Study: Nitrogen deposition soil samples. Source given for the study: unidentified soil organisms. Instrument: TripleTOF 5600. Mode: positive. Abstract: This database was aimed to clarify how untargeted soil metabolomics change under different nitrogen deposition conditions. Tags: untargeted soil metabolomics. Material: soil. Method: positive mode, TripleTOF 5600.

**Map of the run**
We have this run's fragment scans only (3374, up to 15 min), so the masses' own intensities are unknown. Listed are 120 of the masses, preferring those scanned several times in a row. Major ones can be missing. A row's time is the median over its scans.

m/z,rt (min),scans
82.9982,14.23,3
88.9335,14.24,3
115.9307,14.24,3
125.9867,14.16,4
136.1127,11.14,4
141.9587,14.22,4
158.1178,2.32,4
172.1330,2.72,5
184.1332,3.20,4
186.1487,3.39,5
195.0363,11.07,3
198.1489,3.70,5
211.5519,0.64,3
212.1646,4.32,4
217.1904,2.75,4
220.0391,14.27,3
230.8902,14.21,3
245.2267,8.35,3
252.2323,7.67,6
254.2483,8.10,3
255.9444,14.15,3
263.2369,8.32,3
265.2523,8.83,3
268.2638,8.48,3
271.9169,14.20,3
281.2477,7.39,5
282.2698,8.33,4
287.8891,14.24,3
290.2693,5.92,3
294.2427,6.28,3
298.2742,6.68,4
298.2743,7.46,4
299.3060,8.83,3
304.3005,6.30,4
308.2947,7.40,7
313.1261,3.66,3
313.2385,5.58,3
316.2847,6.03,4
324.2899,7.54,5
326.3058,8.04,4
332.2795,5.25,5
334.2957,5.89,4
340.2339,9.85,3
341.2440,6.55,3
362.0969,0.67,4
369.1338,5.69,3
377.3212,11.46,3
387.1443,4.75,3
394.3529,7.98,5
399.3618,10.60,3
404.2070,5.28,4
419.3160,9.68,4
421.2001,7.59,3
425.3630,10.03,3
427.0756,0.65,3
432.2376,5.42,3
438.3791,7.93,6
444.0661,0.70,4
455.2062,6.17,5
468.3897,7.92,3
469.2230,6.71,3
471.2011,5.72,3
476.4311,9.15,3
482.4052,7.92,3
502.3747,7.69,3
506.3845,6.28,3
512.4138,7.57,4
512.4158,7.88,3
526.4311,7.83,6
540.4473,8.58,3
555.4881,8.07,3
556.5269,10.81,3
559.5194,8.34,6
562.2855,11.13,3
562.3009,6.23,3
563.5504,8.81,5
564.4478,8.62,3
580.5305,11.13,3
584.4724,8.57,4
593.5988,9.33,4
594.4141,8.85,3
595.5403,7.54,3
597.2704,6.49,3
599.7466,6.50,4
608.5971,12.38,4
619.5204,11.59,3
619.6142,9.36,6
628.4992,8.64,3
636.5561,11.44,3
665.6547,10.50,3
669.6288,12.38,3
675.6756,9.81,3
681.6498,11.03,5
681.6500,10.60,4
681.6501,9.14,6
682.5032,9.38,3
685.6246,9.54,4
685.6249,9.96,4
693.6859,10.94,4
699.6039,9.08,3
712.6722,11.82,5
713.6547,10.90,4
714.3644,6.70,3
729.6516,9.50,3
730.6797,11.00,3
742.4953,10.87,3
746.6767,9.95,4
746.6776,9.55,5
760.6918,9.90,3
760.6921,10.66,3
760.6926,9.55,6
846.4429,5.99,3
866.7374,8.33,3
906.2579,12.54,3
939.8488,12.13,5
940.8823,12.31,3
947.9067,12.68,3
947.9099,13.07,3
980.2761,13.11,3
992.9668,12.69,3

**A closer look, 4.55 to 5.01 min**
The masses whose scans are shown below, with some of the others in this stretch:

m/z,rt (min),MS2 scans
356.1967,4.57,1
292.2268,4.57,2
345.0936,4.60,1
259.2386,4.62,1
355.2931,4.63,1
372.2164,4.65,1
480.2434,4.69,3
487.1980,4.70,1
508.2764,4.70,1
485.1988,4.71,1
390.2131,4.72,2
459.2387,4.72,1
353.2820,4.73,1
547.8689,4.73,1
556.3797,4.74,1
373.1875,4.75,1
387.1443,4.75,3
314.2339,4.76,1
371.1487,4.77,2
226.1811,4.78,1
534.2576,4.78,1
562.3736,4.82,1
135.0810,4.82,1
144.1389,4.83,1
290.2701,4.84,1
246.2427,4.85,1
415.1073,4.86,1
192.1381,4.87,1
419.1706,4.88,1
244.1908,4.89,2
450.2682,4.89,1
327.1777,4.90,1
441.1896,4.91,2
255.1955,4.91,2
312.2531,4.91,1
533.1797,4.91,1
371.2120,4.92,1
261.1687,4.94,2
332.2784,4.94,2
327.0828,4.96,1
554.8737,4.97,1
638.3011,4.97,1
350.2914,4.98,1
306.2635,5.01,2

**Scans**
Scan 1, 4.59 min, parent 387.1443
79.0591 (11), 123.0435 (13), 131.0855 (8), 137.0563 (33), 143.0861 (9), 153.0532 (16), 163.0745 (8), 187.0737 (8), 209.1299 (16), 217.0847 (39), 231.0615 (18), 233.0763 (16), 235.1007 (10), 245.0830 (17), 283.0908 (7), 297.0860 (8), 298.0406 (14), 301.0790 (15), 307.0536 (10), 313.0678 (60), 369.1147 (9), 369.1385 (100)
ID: Ion formula probably C21H23O7+.

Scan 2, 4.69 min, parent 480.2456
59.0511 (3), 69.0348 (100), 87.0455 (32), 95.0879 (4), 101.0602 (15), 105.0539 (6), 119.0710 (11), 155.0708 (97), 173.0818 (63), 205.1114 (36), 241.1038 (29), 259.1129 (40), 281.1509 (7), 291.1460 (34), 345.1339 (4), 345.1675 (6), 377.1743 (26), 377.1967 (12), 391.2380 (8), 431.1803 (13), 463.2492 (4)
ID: Ion formula C21H38NO11+; adduct and structure open.
Peak assignments: 345.1675: C20H25O5+; 291.1460: C13H23O7+; 259.1129: C19H15O+; 173.0818: C8H13O4+; 155.0708: C8H11O3+; 119.0710: C5H11O3+; 105.0539: C4H9O3+; 101.0602: C5H9O2+; 87.0455: C4H7O2+; 69.0348: C4H5O+

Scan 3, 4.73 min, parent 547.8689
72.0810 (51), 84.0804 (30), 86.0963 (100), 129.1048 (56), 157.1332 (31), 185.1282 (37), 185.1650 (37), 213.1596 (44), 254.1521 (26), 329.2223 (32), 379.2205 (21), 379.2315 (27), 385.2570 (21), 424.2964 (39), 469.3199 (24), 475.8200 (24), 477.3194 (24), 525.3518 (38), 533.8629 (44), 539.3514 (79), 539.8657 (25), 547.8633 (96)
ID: By mass alone: 86.0963 C5H12N+, 84.0804 C5H10N+, 72.0810 C4H10N+. Often a marker: 86.0963 (leucine or isoleucine immonium), 84.0804 (lysine or pipecolate immonium); isomers are possible.

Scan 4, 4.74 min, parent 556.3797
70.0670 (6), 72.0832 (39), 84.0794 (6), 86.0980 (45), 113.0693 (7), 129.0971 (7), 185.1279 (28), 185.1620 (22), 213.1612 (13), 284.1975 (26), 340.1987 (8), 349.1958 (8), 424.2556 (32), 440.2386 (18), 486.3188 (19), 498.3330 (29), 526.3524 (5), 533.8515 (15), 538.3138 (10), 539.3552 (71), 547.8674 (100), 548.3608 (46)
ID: Mass differences fit NH3 to 539.3552. By mass alone: 86.0980 C5H12N+, 84.0794 C5H10N+. Often a marker: 86.0980 (leucine or isoleucine immonium); isomers are possible.

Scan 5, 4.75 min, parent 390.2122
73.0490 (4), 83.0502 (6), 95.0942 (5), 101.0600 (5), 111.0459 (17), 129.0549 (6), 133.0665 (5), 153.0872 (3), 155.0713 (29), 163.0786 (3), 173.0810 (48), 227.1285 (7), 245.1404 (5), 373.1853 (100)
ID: C18H32NO8+; most likely C18H28O8 as [M+NH4]+. No structure assigned.
Chance of each structure for C18H28O8 [M+NH4]+: O=C1CCCCC(=O)OCCOC(=O)CCCCC(=O)OCCCCO1 (in silico): 0.11; something else: 0.89
Peak assignments: 373.1853: C18H29O8+ (loss of NH3); 245.1404: C12H21O5+; 227.1285: C12H19O4+; 173.0810: C8H13O4+; 155.0713: C8H11O3+; 129.0549: C6H9O3+; 101.0600: C5H9O2+; 83.0502: C5H7O+

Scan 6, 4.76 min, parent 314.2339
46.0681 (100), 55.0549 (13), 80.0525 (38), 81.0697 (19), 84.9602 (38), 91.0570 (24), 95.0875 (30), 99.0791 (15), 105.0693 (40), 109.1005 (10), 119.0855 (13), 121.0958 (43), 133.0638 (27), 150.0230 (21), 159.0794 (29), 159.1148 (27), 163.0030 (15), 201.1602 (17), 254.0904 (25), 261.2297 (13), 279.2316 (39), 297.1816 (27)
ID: By mass alone: 55.0549 C4H7+.

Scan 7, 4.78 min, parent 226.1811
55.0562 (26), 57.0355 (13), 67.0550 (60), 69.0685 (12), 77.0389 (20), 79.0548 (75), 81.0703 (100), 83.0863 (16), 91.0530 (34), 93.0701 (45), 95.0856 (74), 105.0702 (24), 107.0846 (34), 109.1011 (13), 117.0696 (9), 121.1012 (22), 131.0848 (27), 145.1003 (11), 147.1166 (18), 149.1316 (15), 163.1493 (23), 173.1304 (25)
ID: Ion formula C13H24NO2+; adduct and structure open.
Peak assignments: 163.1493: C12H19+ (loss of CH5NO2); 149.1316: C11H17+ (loss of C2H7NO2); 147.1166: C11H15+; 145.1003: C11H13+; 131.0848: C10H11+; 121.1012: C9H13+; 117.0696: C9H9+; 109.1011: C8H13+; 107.0846: C8H11+; 105.0702: C8H9+; 95.0856: C7H11+; 93.0701: C7H9+; 91.0530: C7H7+; 83.0863: C6H11+; 81.0703: C6H9+; 79.0548: C6H7+; 77.0389: C6H5+; 69.0685: C5H9+; 67.0550: C5H7+

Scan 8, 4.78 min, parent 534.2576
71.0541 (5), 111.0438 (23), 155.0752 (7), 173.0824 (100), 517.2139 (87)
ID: C24H40NO12+; most likely C24H36O12 as [M+NH4]+. No structure assigned. This scan alone may not settle the call.
Chance of each structure for C24H36O12 [M+NH4]+: O=C1CCCCC(=O)OCCOC(=O)CCCCC(=O)OCCOC(=O)CCCCC(=O)OCCO1 (in silico): 0.16; something else: 0.84
Peak assignments: 173.0824: C8H13O4+; 111.0438: C6H7O2+

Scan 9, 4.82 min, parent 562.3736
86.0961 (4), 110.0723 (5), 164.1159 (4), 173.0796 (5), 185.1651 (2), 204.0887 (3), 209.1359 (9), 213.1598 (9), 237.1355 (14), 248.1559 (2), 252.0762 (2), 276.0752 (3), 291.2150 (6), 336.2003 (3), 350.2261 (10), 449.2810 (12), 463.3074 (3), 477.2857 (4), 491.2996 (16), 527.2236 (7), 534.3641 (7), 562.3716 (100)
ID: C28H48N7O5+; most likely C28H47N7O5 as [M+H]+. No structure assigned. Likely class: Carboxylic acids and derivatives. This scan alone may not settle the call.
Peak assignments: 562.3716: C28H48N7O5+ precursor; 491.2996: C24H39N6O5+ (loss of C4H9N); 252.0762: C14H10N3O2+; 237.1355: C11H17N4O2+; 213.1598: C11H21N2O2+; 185.1651: C10H21N2O+; 110.0723: C5H8N3+; 86.0961: C5H12N+

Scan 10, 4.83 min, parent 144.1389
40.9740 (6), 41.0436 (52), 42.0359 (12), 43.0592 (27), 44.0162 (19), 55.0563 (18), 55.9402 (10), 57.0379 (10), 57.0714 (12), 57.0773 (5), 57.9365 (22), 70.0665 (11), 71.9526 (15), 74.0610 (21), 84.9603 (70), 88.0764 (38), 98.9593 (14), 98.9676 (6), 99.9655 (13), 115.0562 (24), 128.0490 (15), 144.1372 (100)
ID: Ion formula C8H18NO+; adduct and structure open. Some main peaks are unassigned, so the spectrum may be mixed.

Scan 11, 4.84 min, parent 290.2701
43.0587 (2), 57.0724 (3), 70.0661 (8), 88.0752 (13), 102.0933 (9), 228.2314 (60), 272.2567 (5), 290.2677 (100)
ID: C16H36NO3+; most likely C16H35NO3 as [M+H]+. No structure assigned.
Chance of each structure for C16H35NO3 [M+H]+: N,N-bis(2-hydroxyethyl)dodecan-1-amine oxide, CCCCCCCCCCCC[N+]([O-])(CCO)CCO: 0.23; 2-[decyl-[2-(2-hydroxyethoxy)ethyl]amino]ethanol, CCCCCCCCCCN(CCO)CCOCCO: 0.21; 1-[bis(2-hydroxyethyl)amino]dodecan-2-ol, CCCCCCCCCCC(O)CN(CCO)CCO: 0.05; something else: 0.51
Peak assignments: 290.2677: C16H36NO3+ precursor; 272.2567: C16H34NO2+ (loss of H2O); 228.2314: C14H30NO+ (loss of C2H6O2); 88.0752: C4H10NO+; 70.0661: C4H8N+

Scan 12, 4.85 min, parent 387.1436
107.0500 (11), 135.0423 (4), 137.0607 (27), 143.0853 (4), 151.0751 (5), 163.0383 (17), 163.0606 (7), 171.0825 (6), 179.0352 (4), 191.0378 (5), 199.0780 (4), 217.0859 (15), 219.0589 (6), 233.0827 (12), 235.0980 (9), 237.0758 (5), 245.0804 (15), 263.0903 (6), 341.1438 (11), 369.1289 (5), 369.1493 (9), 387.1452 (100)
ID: C21H23O7+; most likely C21H22O7 as [M+H]+. No structure assigned.
Peak assignments: 387.1452: C21H23O7+ precursor; 263.0903: C14H15O5+; 245.0804: C14H13O4+; 237.0758: C12H13O5+; 235.0980: C13H15O4+; 233.0827: C13H13O4+; 217.0859: C13H13O3+; 179.0352: C9H7O4+; 163.0606: C6H11O5+; 163.0383: C9H7O3+; 151.0751: C9H11O2+; 143.0853: C11H11+; 137.0607: C8H9O2+; 107.0500: C7H7O+

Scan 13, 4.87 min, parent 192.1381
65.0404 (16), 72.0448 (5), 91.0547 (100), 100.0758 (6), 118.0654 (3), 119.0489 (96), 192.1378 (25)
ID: Ion formula C12H18NO+; adduct and structure open.
Peak assignments: 192.1378: C12H18NO+ precursor; 119.0489: C8H7O+ (loss of C4H11N); 100.0758: C5H10NO+ (loss of C7H8); 91.0547: C7H7+; 72.0448: C3H6NO+

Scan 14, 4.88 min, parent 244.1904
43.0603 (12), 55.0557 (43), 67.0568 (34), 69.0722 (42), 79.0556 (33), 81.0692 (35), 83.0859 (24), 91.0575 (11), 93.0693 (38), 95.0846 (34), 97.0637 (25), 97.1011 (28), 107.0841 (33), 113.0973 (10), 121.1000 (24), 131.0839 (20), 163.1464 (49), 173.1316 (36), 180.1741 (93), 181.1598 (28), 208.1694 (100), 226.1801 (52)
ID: Level 3: related to the [M+H]+ ion of Brassylic acid, O=C(O)CCCCCCCCCCCC(=O)O, with +HN -O (-0.9840 Da). Ion C13H26NO3+, neutral C13H25NO3. Most simply O replaced by NH (such as acid to amide), position undetermined. The formula is firmer than the structure.
Peak assignments: 226.1801: C13H24NO2+ (loss of H2O); 208.1694: C13H22NO+ (loss of 2 H2O); 181.1598: C12H21O+ (loss of CH5NO2); 180.1741: C12H22N+ (loss of CH2O2 + H2O); 173.1316: C13H17+; 121.1000: C9H13+; 107.0841: C8H11+; 97.1011: C7H13+; 97.0637: C6H9O+; 95.0846: C7H11+; 93.0693: C7H9+; 83.0859: C6H11+; 81.0692: C6H9+; 79.0556: C6H7+; 55.0557: C4H7+

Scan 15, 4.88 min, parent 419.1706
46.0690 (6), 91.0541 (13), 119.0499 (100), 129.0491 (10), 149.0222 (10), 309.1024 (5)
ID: C22H27O8+; most likely C22H26O8 as [M+H]+. No structure assigned. This scan alone may not settle the call.
Peak assignments: 149.0222: C8H5O3+; 119.0499: C8H7O+; 91.0541: C7H7+

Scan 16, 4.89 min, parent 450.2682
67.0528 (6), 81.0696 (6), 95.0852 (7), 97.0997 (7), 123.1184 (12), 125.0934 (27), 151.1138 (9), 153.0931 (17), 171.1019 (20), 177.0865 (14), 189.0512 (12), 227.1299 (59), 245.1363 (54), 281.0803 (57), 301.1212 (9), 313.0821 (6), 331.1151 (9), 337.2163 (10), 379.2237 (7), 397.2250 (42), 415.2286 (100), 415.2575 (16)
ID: Ion formula probably C21H40NO9+.

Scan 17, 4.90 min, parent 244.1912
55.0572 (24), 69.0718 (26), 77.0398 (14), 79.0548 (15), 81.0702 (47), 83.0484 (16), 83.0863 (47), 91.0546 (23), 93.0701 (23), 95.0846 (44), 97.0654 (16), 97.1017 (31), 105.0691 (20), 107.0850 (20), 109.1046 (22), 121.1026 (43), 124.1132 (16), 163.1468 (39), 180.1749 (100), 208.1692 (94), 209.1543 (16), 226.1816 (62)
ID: Level 3: related to the [M+H]+ ion of Brassylic acid, O=C(O)CCCCCCCCCCCC(=O)O, with +HN -O (-0.9840 Da). That gives C13H25NO3 ([M+H]+). Reads as O replaced by NH (such as acid to amide). The link is tentative.
Peak assignments: 226.1816: C13H24NO2+ (loss of H2O); 209.1543: C13H21O2+ (loss of H2O + NH3); 208.1692: C13H22NO+ (loss of 2 H2O); 180.1749: C12H22N+ (loss of CH2O2 + H2O); 163.1468: C12H19+; 124.1132: C8H14N+; 121.1026: C9H13+; 107.0850: C8H11+; 105.0691: C8H9+; 97.1017: C7H13+; 97.0654: C6H9O+; 95.0846: C7H11+; 93.0701: C7H9+; 91.0546: C7H7+; 83.0863: C6H11+; 83.0484: C5H7O+; 81.0702: C6H9+; 79.0548: C6H7+

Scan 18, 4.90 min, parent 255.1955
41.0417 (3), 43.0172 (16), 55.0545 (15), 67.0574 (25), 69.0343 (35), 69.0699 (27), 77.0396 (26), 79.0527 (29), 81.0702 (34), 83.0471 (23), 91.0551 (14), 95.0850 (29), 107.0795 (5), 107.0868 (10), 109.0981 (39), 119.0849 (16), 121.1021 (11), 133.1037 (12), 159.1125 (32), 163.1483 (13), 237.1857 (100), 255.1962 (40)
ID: C15H27O3+; most likely C15H26O3 as [M+H]+. No structure assigned.
Peak assignments: 255.1962: C15H27O3+ precursor; 237.1857: C15H25O2+ (loss of H2O); 163.1483: C12H19+ (loss of C3H8O3); 121.1021: C9H13+; 119.0849: C9H11+; 107.0868: C8H11+; 95.0850: C7H11+; 91.0551: C7H7+; 81.0702: C6H9+; 79.0527: C6H7+; 77.0396: C6H5+; 69.0699: C5H9+; 69.0343: C4H5O+; 55.0545: C4H7+; 43.0172: C2H3O+

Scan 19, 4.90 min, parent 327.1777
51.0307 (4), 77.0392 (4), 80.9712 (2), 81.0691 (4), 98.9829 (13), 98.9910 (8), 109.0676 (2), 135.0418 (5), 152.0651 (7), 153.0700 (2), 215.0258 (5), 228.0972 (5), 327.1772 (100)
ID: Ion formula probably C15H28NaO6+. Another ion of the same compound would help confirm this.
Peak assignments: 327.1772: C15H28NaO6+ precursor; 135.0418: C6H8NaO2+; 77.0392: C6H5+

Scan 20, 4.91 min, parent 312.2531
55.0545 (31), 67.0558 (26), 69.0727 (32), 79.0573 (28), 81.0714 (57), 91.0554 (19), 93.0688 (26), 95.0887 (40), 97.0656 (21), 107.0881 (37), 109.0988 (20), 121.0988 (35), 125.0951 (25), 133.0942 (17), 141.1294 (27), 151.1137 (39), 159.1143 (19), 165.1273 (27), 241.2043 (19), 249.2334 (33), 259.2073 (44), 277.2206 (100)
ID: Ion formula C18H34NO3+; adduct and structure open. Some main peaks are unassigned, so the spectrum may be mixed.

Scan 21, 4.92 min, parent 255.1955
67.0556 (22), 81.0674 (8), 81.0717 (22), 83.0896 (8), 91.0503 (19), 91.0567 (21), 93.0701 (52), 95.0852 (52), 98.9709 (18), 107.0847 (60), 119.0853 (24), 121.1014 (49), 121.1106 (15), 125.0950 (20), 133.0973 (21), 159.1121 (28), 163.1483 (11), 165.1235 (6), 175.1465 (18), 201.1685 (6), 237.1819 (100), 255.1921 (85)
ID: By mass alone: 163.1483 C12H19+, 121.1014 C9H13+, 93.0701 C7H9+, 67.0556 C5H7+.

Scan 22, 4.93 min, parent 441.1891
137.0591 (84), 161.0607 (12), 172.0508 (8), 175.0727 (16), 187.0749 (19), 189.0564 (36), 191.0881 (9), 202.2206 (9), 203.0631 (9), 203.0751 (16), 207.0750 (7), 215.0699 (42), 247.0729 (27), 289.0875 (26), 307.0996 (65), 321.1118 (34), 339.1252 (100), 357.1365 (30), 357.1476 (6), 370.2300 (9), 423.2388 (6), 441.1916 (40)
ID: Ion formula probably C25H29O7+.
Chance of each structure for C25H28O7 [M+H]+: COc1cc(C2Oc3c(OC)cc(C=CC=O)cc3C2COC(=O)CC(C)C)ccc1O: 0.43; something else: 0.57
Peak assignments: 441.1916: C25H29O7+ precursor; 357.1476: C24H21O3+; 357.1365: C20H21O6+ (loss of C5H8O); 339.1252: C20H19O5+; 321.1118: C20H17O4+; 307.0996: C19H15O4+; 215.0699: C13H11O3+; 189.0564: C11H9O3+; 187.0749: C12H11O2+; 161.0607: C10H9O2+; 137.0591: C8H9O2+

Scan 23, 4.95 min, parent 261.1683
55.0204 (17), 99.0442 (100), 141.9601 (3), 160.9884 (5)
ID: C13H25O5+; most likely C13H24O5 as [M+H]+. No structure assigned.
Chance of each structure for C13H24O5 [M+H]+: 2-[2-(2-butoxyethoxy)ethoxy]ethyl prop-2-enoate, C=CC(=O)OCCOCCOCCOCCCC: 0.46; something else: 0.54
Peak assignments: 99.0442: C5H7O2+

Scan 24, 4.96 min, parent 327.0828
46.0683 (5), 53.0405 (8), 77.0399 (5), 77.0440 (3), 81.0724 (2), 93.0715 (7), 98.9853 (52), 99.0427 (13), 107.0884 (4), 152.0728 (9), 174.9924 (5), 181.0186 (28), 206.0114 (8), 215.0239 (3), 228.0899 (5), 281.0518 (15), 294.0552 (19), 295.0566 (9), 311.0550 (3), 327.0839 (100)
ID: Mass differences fit CH4O to 295.0566. By mass alone: 93.0715 C7H9+.

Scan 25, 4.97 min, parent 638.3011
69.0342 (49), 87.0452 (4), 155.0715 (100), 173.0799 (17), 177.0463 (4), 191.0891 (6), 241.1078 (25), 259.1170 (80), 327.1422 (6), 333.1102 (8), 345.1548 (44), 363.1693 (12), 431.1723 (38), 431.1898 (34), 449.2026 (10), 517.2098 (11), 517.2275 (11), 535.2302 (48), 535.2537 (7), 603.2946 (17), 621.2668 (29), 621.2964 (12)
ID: Ion formula C28H48NO15+; adduct and structure open. This scan alone may not settle the call.
Peak assignments: 517.2275: C24H37O12+; 517.2098: C20H37O15+; 449.2026: C20H33O11+; 431.1898: C20H31O10+; 431.1723: C16H31O13+; 345.1548: C16H25O8+; 333.1102: C21H17O4+; 327.1422: C16H23O7+; 259.1170: C12H19O6+; 241.1078: C12H17O5+; 173.0799: C8H13O4+; 155.0715: C8H11O3+; 87.0452: C4H7O2+; 69.0342: C4H5O+

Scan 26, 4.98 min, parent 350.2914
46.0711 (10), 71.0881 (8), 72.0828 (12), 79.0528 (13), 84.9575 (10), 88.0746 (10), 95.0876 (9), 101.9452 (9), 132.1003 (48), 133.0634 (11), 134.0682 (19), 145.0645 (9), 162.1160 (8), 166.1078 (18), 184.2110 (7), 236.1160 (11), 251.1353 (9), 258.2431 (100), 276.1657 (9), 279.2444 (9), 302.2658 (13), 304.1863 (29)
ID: By mass alone: 88.0746 C4H10NO+.

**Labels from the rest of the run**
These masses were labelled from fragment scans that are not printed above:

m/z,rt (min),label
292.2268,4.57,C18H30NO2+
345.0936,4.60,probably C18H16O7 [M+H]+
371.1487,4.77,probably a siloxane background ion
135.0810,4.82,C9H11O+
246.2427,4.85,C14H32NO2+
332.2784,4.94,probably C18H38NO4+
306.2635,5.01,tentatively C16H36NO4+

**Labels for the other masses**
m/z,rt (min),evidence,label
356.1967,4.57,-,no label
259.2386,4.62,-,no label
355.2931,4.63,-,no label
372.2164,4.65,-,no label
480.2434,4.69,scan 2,C21H38NO11+
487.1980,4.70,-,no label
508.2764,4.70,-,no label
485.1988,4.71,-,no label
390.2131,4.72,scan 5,probably C18H28O8 [M+NH4]+
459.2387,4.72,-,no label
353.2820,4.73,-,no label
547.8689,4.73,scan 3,no label
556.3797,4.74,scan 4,no label
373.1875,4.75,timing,probably [M+H]+ of the molecule that gives 390.2131 (C18H28O8)
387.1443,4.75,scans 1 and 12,probably C21H22O7 [M+H]+
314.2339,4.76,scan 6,no label
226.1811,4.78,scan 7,C13H24NO2+
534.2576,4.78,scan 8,probably C24H36O12 [M+NH4]+
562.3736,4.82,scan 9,probably C28H47N7O5 [M+H]+
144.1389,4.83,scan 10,probably C8H18NO+ (the spectrum may be mixed)
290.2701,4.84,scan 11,probably C16H35NO3 [M+H]+
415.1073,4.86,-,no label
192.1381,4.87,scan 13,C12H18NO+
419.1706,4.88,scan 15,probably C22H26O8 [M+H]+
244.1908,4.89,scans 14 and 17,probably C13H25NO3 [M+H]+
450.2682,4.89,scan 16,tentatively C21H40NO9+
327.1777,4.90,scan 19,tentatively C15H28NaO6+
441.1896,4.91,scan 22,tentatively C25H29O7+
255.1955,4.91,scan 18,probably C15H26O3 [M+H]+
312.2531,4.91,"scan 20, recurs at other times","probably C18H34NO3+ (the spectrum may be mixed) (perhaps background, or a peak's tail)"
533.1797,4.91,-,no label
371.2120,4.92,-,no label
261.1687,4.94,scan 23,probably C13H24O5 [M+H]+
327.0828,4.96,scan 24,no label
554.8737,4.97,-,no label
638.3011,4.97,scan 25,probably C28H48NO15+
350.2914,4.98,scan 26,no label

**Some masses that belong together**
- At 4.72 min, 2 masses probably come from one molecule, C18H28O8: 390.2131 [M+NH4]+ and 373.1875 [M+H]+.